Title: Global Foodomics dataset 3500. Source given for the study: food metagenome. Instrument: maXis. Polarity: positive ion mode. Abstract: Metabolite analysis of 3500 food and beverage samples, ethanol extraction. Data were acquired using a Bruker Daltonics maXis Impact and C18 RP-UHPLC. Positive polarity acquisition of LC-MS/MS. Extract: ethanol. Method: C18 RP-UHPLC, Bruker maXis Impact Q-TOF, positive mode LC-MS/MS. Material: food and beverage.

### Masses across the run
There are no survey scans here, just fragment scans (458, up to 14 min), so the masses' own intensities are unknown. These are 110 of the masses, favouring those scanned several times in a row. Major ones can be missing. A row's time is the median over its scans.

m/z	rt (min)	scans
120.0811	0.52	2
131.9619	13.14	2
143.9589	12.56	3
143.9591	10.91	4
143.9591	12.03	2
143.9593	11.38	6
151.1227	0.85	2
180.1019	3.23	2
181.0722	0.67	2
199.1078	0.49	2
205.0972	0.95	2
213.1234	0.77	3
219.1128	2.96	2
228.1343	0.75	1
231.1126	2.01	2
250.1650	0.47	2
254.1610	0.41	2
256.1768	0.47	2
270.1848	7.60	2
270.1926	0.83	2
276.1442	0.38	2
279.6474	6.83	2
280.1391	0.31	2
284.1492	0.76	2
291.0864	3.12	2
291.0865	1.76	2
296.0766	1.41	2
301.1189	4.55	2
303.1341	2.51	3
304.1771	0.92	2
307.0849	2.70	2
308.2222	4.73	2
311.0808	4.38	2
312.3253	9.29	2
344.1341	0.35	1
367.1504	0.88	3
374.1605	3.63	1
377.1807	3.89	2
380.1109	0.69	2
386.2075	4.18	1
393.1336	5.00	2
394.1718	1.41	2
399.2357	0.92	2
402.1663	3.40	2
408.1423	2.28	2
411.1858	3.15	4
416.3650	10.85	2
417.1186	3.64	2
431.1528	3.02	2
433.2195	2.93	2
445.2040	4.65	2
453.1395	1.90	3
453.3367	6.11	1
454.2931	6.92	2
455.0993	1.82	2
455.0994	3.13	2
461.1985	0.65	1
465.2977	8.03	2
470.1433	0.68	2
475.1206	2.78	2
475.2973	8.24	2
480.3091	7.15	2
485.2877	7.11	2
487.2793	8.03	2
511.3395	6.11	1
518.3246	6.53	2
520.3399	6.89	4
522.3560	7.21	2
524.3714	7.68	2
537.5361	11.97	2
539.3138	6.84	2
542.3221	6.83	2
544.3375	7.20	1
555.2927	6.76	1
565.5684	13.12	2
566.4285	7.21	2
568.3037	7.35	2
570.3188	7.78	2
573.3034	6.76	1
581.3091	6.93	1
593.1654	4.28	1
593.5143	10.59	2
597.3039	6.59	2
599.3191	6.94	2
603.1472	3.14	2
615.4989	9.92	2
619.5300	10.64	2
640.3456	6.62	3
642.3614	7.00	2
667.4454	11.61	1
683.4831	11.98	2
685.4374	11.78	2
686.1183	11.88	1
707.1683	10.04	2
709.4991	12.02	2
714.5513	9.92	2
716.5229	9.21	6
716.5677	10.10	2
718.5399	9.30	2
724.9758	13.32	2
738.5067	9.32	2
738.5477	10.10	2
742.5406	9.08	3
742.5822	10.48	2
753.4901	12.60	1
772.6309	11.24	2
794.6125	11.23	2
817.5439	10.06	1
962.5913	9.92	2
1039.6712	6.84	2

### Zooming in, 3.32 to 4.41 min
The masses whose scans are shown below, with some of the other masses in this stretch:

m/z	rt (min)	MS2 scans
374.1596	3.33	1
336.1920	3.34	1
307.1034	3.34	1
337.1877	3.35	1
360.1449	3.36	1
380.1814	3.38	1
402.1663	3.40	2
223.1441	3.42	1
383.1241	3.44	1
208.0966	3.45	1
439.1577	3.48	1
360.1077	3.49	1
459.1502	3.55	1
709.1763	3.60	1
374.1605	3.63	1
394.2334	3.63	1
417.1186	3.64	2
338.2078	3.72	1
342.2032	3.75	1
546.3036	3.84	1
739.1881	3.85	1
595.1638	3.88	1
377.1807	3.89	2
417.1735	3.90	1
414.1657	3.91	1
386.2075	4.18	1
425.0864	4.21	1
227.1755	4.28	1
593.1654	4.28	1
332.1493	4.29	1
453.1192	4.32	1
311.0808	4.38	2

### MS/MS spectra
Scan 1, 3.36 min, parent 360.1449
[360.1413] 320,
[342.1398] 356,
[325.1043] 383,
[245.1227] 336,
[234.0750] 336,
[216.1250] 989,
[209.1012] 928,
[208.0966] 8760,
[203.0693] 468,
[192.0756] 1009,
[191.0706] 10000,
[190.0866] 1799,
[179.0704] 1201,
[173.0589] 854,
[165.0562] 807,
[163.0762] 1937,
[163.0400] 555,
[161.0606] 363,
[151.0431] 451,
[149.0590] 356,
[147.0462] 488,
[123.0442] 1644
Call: Likely formula C19H21NO6 ([M+H]+, ion C19H22NO6+). Class: Flavonoids.
Peak assignments: 123.0442 C7H7O2+ | 163.0400 C9H7O3+ (C10H15NO3 lost) | 163.0762 C10H11O2+ (C9H11NO4 lost) | 173.0589 C11H9O2+ (C8H13NO4 lost) | 179.0704 C10H11O3+ (C9H11NO3 lost) | 190.0866 C11H12NO2+ (C8H10O4 lost) | 191.0706 C11H11O3+ (C8H11NO3 lost) | 208.0966 C11H14NO3+ (C8H8O3 lost) | 360.1413 precursor
Chance of each structure for C19H21NO6 [M+H]+: Oc1ccc(C2Oc3cc(O)c(C4CCCN4)c(O)c3CC2O)cc1O (in silico): 0.12 | Oc1ccc(C2Oc3c(c(O)cc(O)c3C3CCCN3)CC2O)cc1O (in silico): 0.03 | none of these: 0.85

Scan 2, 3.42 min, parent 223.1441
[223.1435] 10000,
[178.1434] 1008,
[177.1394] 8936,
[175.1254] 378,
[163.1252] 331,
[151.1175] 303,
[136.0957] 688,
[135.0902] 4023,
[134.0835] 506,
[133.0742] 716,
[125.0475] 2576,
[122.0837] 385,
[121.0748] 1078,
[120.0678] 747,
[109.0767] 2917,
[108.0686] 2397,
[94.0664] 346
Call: Ion formula C12H19N2O2+; adduct and structure open. Class: Carboxylic acids and derivatives.
Peak assignments: 108.0686 C6H8N2+• | 109.0767 C6H9N2+ (C6H10O2 lost) | 125.0475 C6H7NO2+• | 177.1394 C11H17N2+ (CH2O2 lost) | 223.1435 precursor

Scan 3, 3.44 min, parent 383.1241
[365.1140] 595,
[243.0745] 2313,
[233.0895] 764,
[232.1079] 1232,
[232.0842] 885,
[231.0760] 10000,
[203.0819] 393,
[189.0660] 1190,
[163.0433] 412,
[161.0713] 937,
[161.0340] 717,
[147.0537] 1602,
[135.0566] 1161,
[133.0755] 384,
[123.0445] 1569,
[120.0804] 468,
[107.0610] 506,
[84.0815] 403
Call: Ion formula C20H19N2O6+; adduct and structure open.
Peak assignments: 84.0815 C5H10N+ | 107.0610 C6H7N2+ | 120.0804 C8H10N+ | 123.0445 C7H7O2+ | 161.0340 C8H5N2O2+ | 161.0713 C9H9N2O+ | 189.0660 C10H9N2O2+ (C10H10O4 lost) | 231.0760 C12H11N2O3+ (C8H8O3 lost) | 243.0745 C10H13NO6+• | 365.1140 C20H17N2O5+ (H2O lost)

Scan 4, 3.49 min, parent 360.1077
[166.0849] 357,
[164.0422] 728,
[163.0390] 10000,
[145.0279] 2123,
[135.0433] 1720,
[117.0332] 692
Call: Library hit: Clovamide; C18H17NO7; [M+H]+; C(=O)(C=Cc1ccc(O)c(O)c1)NC(Cc1ccc(O)c(O)c1)C(=O)O. The isomer 3-(3,4-dihydroxyphenyl)-2-[[(E)-3-(3,4-dihydroxyphenyl)prop-2-enoyl]amino]propanoic acid (O=C(CCc1ccc(O)c(O)c1)N=C(Cc1ccc(O)c(O)c1)C(=O)O) fits about as well. (Carboxylic acids and derivatives).
Peak assignments: 117.0332 C8H5O+ | 135.0433 C8H7O2+ | 145.0279 C9H5O2+ | 163.0390 C9H7O3+ (C9H11NO4 lost)

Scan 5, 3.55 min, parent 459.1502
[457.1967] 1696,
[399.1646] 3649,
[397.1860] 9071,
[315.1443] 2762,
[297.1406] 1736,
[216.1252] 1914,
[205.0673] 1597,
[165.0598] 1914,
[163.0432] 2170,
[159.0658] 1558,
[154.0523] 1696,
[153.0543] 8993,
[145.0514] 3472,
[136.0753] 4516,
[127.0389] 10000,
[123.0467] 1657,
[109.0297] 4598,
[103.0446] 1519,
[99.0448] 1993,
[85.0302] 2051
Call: Ion formula probably C20H27O12+.

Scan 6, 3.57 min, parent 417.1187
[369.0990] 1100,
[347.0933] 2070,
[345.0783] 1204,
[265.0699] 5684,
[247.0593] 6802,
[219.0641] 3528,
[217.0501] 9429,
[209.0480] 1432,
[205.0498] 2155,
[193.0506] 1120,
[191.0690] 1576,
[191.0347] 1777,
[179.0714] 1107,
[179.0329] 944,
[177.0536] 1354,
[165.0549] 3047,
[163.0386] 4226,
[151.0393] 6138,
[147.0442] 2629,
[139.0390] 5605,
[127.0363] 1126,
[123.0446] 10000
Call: Likely formula C21H20O9 ([M+H]+, ion C21H21O9+).
Peak assignments: 123.0446 C7H7O2+ | 139.0390 C7H7O3+ | 147.0442 C9H7O2+ | 151.0393 C8H7O3+ | 163.0386 C9H7O3+ | 165.0549 C9H9O3+ | 191.0347 C10H7O4+ | 193.0506 C10H9O4+ | 205.0498 C11H9O4+ | 217.0501 C12H9O4+ | 247.0593 C13H11O5+ (C8H10O4 lost) | 265.0699 C13H13O6+ (C8H8O3 lost)

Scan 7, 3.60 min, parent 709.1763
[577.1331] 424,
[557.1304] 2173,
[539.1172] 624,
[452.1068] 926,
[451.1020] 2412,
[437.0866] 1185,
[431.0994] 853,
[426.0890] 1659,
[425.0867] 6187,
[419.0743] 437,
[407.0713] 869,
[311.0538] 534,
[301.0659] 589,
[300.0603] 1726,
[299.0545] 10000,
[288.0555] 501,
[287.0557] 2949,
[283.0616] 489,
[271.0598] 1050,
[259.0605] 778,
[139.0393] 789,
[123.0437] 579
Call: Likely formula C35H32O16 ([M+H]+, ion C35H33O16+). Class: Flavonoids.
Peak assignments: 123.0437 C7H7O2+ | 139.0393 C7H7O3+ | 259.0605 C14H11O5+ | 271.0598 C15H11O5+ | 287.0557 C15H11O6+ | 299.0545 C16H11O6+ | 425.0867 C22H17O9+ | 437.0866 C23H17O9+ | 451.1020 C24H19O9+ | 539.1172 C27H23O12+ (C8H10O4 lost) | 557.1304 C27H25O13+ (C8H8O3 lost) | 577.1331 C30H25O12+ (C5H8O4 lost)
Chance of each structure for C35H32O16 [M+H]+: Epicatechin-(2alpha->7,4alpha->8)-epicatechin 3-arabinoside, Oc1cc(O)c2c(c1)OC1(c3ccc(O)c(O)c3)Oc3cc(O)c4c(c3C2C1OC1OCC(O)C(O)C1O)OC(c1ccc(O)c(O)c1)C(O)C4: 0.38 | Oc1ccc(C2Oc3c(c(O)cc4c3C3c5c(O)cc(OC6OCC(O)C(O)C6O)cc5OC(c5ccc(O)c(O)c5)(O4)C3O)CC2O)cc1O (in silico): 0.05 | none of these: 0.57

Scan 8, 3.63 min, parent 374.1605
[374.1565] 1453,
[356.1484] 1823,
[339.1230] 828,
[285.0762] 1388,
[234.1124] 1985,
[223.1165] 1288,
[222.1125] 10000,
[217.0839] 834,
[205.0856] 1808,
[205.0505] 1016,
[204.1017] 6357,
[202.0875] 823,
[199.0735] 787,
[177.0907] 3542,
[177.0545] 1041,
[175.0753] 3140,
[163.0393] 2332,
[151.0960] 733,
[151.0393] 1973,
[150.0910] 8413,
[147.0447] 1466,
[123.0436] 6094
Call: Likely formula C20H23NO6 ([M+H]+, ion C20H24NO6+). Class: Flavonoids.
Peak assignments: 123.0436 C7H7O2+ | 147.0447 C9H7O2+ | 150.0910 C9H12NO+ | 151.0393 C8H7O3+ | 163.0393 C9H7O3+ | 175.0753 C11H11O2+ (C9H13NO4 lost) | 177.0545 C10H9O3+ (C10H15NO3 lost) | 177.0907 C11H13O2+ (C9H11NO4 lost) | 204.1017 C12H14NO2+ (C8H10O4 lost) | 205.0505 C11H9O4+ (C9H15NO2 lost) | 205.0856 C12H13O3+ (C8H11NO3 lost) | 222.1125 C12H16NO3+ (C8H8O3 lost) | 234.1124 C13H16NO3+ (C7H8O3 lost) | 285.0762 C16H13O5+ (C4H11NO lost) | 339.1230 C20H19O5+ (H2O + NH3 lost) | 356.1484 C20H22NO5+ (H2O lost) | 374.1565 precursor
Chance of each structure for C20H23NO6 [M+H]+: Oc1ccc(C2Oc3cc(O)c(C4CCCCN4)c(O)c3CC2O)cc1O (in silico): 0.08 | Oc1ccc(C2Oc3c(c(O)cc(O)c3C3CCCCN3)CC2O)cc1O (in silico): 0.04 | none of these: 0.88

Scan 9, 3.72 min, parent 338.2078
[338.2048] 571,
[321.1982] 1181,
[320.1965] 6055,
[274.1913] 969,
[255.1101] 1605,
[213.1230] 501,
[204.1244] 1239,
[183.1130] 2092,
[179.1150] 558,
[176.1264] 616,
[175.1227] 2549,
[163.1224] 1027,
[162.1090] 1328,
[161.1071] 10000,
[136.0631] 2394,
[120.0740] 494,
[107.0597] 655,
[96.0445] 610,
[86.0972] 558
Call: Likely formula C17H27N3O4 ([M+H]+, ion C17H28N3O4+). Class: Carboxylic acids and derivatives.
Peak assignments: 86.0972 C5H12N+ | 96.0445 C5H6NO+ | 107.0597 C6H7N2+ | 136.0631 C7H8N2O+• | 161.1071 C10H13N2+ (C7H15NO4 lost) | 163.1224 C10H15N2+ (C7H13NO4 lost) | 175.1227 C11H15N2+ (C6H13NO4 lost) | 183.1130 C9H15N2O2+ (C8H13NO2 lost) | 213.1230 C10H17N2O3+ (C7H11NO lost) | 274.1913 C16H24N3O+ (CH2O2 + H2O lost) | 320.1965 C17H26N3O3+ (H2O lost) | 338.2048 precursor

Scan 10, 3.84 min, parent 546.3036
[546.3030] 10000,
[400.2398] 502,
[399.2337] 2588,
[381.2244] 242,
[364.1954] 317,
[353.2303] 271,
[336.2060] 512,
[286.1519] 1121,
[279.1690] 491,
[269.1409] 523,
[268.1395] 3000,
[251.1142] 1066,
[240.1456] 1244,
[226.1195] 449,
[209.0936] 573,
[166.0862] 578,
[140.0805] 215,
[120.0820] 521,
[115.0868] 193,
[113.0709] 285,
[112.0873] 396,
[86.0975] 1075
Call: Likely formula C26H39N7O6 ([M+H]+, ion C26H40N7O6+).

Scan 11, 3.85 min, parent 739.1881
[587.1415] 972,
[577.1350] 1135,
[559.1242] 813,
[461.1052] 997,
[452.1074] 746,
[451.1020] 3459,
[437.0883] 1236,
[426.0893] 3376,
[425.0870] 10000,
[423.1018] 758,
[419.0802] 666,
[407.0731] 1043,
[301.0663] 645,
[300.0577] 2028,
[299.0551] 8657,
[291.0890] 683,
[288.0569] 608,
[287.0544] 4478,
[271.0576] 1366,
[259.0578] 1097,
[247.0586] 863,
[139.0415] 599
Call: Tentatively OCC1OC(OC2C3c4c(O)cc(O)cc4OC2(c2ccc(O)c(O)c2)Oc2cc(O)c4c(c23)OC(c2ccc(O)c(O)c2)C(O)C4)C(O)C(O)C1O or a related isomer (C36H34O17, [M+H]+). Class: Flavonoids.
Peak assignments: 287.0544 C15H11O6+ | 299.0551 C16H11O6+ | 425.0870 C22H17O9+ | 451.1020 C24H19O9+ | 559.1242 C30H23O11+ (C6H12O6 lost) | 577.1350 C30H25O12+ (C6H10O5 lost) | 587.1415 C28H27O14+ (C8H8O3 lost)
Chance of each structure for C36H34O17 [M+H]+: OCC1OC(OC2C3c4c(O)cc(O)cc4OC2(c2ccc(O)c(O)c2)Oc2cc(O)c4c(c23)OC(c2ccc(O)c(O)c2)C(O)C4)C(O)C(O)C1O: 0.13 | OCC1OC(Oc2cc(O)c3c(c2)OC2(c4ccc(O)c(O)c4)Oc4cc(O)c5c(c4C3C2O)OC(c2ccc(O)c(O)c2)C(O)C5)C(O)C(O)C1O (in silico): 0.04 | none of these: 0.83

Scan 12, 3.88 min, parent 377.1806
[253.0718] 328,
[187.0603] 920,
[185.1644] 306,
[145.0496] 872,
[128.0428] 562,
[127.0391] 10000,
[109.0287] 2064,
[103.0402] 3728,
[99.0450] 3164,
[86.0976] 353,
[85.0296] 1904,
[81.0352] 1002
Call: Low-mass fragments fit 145.0496 C6H9O4+, 127.0391 C6H7O3+, 109.0287 C6H5O2+. Formula: undetermined. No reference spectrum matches.

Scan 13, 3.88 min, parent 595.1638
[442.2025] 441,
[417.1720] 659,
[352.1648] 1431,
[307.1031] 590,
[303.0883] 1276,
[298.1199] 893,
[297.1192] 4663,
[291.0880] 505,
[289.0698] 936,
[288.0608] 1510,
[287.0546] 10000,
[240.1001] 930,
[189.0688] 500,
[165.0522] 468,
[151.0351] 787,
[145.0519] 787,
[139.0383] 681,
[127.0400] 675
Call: Ion formula probably C27H31O15+. Class: Flavonoids.
Peak assignments: 127.0400 C6H7O3+ | 139.0383 C7H7O3+ | 287.0546 C15H11O6+ | 289.0698 C15H13O6+ | 307.1031 C12H19O9+

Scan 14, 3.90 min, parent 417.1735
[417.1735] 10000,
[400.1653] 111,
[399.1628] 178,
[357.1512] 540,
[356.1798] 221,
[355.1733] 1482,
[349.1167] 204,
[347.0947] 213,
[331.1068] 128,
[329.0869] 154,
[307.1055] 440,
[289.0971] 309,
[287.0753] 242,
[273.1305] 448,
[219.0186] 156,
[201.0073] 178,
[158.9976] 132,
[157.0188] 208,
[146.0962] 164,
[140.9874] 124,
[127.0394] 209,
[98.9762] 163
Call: Ion formula probably C17H30NaO10+.
Peak assignments: 127.0394 C6H7O3+ | 273.1305 C11H22NaO6+ (C6H8O4 lost) | 347.0947 C12H20NaO10+ (C5H10 lost) | 355.1733 C16H28NaO7+ (CH2O3 lost) | 357.1512 C15H26NaO8+ (C2H4O2 lost) | 399.1628 C17H28NaO9+ (H2O lost) | 417.1735 precursor
Chance of each structure for C17H30O10 [M+Na]+: CCCC(C)OC1OC(COC(=O)CC(C)(O)CC(=O)O)C(O)C(O)C1O: 0.34 | none of these: 0.66

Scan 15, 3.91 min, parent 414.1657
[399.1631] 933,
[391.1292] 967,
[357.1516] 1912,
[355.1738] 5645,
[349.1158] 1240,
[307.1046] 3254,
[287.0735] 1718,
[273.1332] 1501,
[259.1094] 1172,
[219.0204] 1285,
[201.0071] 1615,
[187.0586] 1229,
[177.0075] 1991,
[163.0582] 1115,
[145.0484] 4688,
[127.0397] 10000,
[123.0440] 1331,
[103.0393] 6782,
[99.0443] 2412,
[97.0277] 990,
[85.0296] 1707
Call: Low-mass fragments fit 123.0440 C7H7O2+, 103.0393 C4H7O3+, 99.0443 C5H7O2+. Formula: undetermined. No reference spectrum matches.

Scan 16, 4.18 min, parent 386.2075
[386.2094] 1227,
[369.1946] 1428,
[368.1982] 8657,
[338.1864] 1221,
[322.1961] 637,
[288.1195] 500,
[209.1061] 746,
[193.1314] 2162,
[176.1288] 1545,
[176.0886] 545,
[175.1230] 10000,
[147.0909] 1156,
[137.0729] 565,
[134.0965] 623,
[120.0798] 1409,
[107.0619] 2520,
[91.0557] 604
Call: Likely formula C21H27N3O4 ([M+H]+, ion C21H28N3O4+).

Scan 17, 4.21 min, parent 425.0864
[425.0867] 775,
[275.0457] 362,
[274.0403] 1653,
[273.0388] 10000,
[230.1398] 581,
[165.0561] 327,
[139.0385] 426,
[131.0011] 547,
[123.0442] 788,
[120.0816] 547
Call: Tentatively O=c1oc2cc(O)c3c(c2c2cc(O)c(O)cc12)OC(c1ccc(O)c(O)c1)C(O)C3 or a related isomer (C22H16O9, [M+H]+). Class: Flavonoids.
Peak assignments: 123.0442 C7H7O2+ | 139.0385 C7H7O3+ | 273.0388 C14H9O6+ (C8H8O3 lost) | 425.0867 precursor
Chance of each structure for C22H16O9 [M+H]+: O=c1oc2cc(O)c3c(c2c2cc(O)c(O)cc12)OC(c1ccc(O)c(O)c1)C(O)C3: 0.35 | none of these: 0.65

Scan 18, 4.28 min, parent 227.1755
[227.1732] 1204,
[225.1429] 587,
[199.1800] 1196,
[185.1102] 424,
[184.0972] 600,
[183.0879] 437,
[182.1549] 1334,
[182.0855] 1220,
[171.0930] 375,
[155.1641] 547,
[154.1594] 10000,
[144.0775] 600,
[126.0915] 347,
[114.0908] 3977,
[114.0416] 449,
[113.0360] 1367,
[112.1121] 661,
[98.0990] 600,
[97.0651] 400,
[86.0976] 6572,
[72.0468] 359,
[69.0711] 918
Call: Ion formula probably C12H23N2O2+. This spectrum alone may not be enough to confirm it.
Peak assignments: 112.1121 C7H14N+ (C5H9NO2 lost) | 114.0908 C6H12NO+ (C6H11NO lost) | 154.1594 C10H20N+ (C2H3NO2 lost) | 182.1549 C11H20NO+ (CH3NO lost) | 199.1800 C11H23N2O+ (CO lost) | 227.1732 precursor
Chance of each structure for C12H22N2O2 [M+H]+: Cyclo(L-leucyl-leucyl), CC(C)CC1NC(=O)C(CC(C)C)NC1=O: 0.37 | Cyclo-(Leu-Ile), CCC(C)C1N=C(O)C(CC(C)C)N=C1O: 0.03 | none of these: 0.60

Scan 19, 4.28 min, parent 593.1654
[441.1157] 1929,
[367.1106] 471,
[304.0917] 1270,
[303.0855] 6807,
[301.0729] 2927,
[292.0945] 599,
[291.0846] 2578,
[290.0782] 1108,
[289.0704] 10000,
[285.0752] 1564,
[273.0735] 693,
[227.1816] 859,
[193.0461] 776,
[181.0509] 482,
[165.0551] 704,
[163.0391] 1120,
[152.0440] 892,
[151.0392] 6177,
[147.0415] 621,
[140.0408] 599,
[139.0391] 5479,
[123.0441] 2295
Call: Likely formula C31H28O12 ([M+H]+, ion C31H29O12+). Class: Flavonoids.
Peak assignments: 123.0441 C7H7O2+ | 139.0391 C7H7O3+ | 151.0392 C8H7O3+ | 163.0391 C9H7O3+ | 165.0551 C9H9O3+ | 285.0752 C16H13O5+ | 289.0704 C15H13O6+ | 290.0782 C15H14O6+• | 303.0855 C16H15O6+
Chance of each structure for C31H28O12 [M+H]+: 8,8'-Methylenebiscatechin, Oc1ccc(C2Oc3c(Cc4c(O)cc(O)c5c4OC(c4ccc(O)c(O)c4)C(O)C5)c(O)cc(O)c3CC2O)cc1O: 0.10 | Oc1ccc(C2Oc3cc(O)c(Cc4c(O)cc(O)c5c4OC(c4ccc(O)c(O)c4)C(O)C5)c(O)c3CC2O)cc1O: 0.09 | Oc1ccc(C2Oc3cc(O)c(Cc4c(O)cc5c(c4O)CC(O)C(c4ccc(O)c(O)c4)O5)c(O)c3CC2O)cc1O: 0.08 | none of these: 0.73

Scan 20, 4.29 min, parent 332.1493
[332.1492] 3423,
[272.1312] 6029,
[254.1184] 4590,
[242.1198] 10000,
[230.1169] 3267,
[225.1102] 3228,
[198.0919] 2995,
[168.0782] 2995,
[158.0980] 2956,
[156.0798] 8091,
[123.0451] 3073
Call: Ion formula C18H22NO5+; adduct and structure open. A better scan would help confirm this.

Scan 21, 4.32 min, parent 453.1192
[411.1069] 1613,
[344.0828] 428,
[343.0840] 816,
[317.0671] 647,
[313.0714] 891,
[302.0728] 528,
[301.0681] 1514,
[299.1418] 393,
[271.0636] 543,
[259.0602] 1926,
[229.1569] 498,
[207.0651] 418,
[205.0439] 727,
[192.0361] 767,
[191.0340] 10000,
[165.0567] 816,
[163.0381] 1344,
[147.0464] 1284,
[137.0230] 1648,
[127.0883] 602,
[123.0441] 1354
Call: [M+H]+ of C24H20O9; best candidate, uncertain: Cinchonain-Ib, O=C1CC(c2ccc(O)c(O)c2)c2c(cc(O)c3c2OC(c2ccc(O)c(O)c2)C(O)C3)O1. Class: Flavonoids.
Peak assignments: 123.0441 C7H7O2+ | 137.0230 C7H5O3+ | 163.0381 C9H7O3+ | 191.0340 C10H7O4+ | 207.0651 C11H11O4+ | 259.0602 C14H11O5+ (C10H10O4 lost) | 313.0714 C17H13O6+ (C7H8O3 lost) | 411.1069 C22H19O8+ (C2H2O lost)
Chance of each structure for C24H20O9 [M+H]+: Cinchonain-Ib, O=C1CC(c2ccc(O)c(O)c2)c2c(cc(O)c3c2OC(c2ccc(O)c(O)c2)C(O)C3)O1: 0.66 | cinchonain Id, O=C1CC(c2ccc(O)c(O)c2)c2c(O)cc3c(c2O1)CC(O)C(c1ccc(O)c(O)c1)O3: 0.05 | O=C1CC(c2ccc(O)c(O)c2)c2c(cc3c(c2O)CC(O)C(c2ccc(O)c(O)c2)O3)O1: 0.04 | none of these: 0.25

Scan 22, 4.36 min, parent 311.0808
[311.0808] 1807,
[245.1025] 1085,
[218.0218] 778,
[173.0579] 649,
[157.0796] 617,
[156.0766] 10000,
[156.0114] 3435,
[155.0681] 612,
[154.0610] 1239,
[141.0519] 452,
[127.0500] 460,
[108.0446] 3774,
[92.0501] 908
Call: Likely Sulfadimethoxine, COc1cc(NS(=O)(=O)c2ccc(N)cc2)nc(OC)n1 (C12H14N4O4S, [M+H]+). Class: Benzene and substituted derivatives.
Peak assignments: 92.0501 C6H6N+ from *c1ccc(N)cc1 | 108.0446 C6H6NO+ | 127.0500 C5H7N2O2+ (C7H8N2O2S lost) | 154.0610 C6H8N3O2+ from *Nc1cc(OC)nc(OC)n1 | 156.0114 C6H6NO2S+ from *S(=O)(=O)c1ccc(N)cc1 | 156.0766 C6H10N3O2+ from *Nc1cc(OC)nc(OC)n1 | 245.1025 C12H13N4O2+ (H2O2S lost) | 311.0808 precursor
Chance of each structure for C12H14N4O4S [M+H]+: Sulfadimethoxine, COc1cc(NS(=O)(=O)c2ccc(N)cc2)nc(OC)n1: 0.79 | sulphamoprine, COc1cc(OC)nc(NS(=O)(=O)c2ccc(N)cc2)n1: 0.09 | Sulfadoxine, COc1ncnc(NS(=O)(=O)c2ccc(N)cc2)c1OC: 0.05 | none of these: 0.07

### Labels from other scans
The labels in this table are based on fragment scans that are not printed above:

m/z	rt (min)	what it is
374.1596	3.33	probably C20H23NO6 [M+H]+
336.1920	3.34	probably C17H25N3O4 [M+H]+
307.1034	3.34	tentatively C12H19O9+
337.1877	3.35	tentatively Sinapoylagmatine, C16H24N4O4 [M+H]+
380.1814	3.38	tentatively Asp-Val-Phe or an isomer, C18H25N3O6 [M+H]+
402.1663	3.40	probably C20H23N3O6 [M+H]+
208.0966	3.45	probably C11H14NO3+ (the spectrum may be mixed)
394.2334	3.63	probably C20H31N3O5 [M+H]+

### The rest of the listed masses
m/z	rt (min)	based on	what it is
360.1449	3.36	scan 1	probably C19H21NO6 [M+H]+
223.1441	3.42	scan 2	C12H19N2O2+
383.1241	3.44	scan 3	C20H19N2O6+
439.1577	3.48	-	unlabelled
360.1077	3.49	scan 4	putatively Clovamide or an isomer, C18H17NO7 [M+H]+
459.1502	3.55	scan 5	tentatively C20H27O12+
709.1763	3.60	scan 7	probably C35H32O16 [M+H]+
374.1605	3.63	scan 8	probably C20H23NO6 [M+H]+
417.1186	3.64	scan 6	probably C21H20O9 [M+H]+
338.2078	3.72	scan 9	probably C17H27N3O4 [M+H]+
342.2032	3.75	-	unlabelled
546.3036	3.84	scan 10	probably C26H39N7O6 [M+H]+
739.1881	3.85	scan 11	tentatively OCC1OC(OC2C3c4c(O)cc(O)cc4OC2(c2ccc(O)c(O)c2)Oc2cc(O)c4c(c23)OC(c2ccc(O)c(O)c2)C(O)C4)C(O)C(O)C1O or an isomer, C36H34O17 [M+H]+
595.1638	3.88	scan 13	tentatively C27H31O15+
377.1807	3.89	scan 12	unlabelled
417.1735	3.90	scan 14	tentatively C17H30NaO10+
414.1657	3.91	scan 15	unlabelled
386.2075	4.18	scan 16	probably C21H27N3O4 [M+H]+
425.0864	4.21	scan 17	tentatively O=c1oc2cc(O)c3c(c2c2cc(O)c(O)cc12)OC(c1ccc(O)c(O)c1)C(O)C3 or an isomer, C22H16O9 [M+H]+
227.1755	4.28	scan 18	tentatively C12H23N2O2+
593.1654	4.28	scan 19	probably C31H28O12 [M+H]+
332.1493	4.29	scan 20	probably C18H22NO5+
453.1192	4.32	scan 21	tentatively Cinchonain-Ib, C24H20O9 [M+H]+
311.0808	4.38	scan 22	likely Sulfadimethoxine, C12H14N4O4S [M+H]+, often an added standard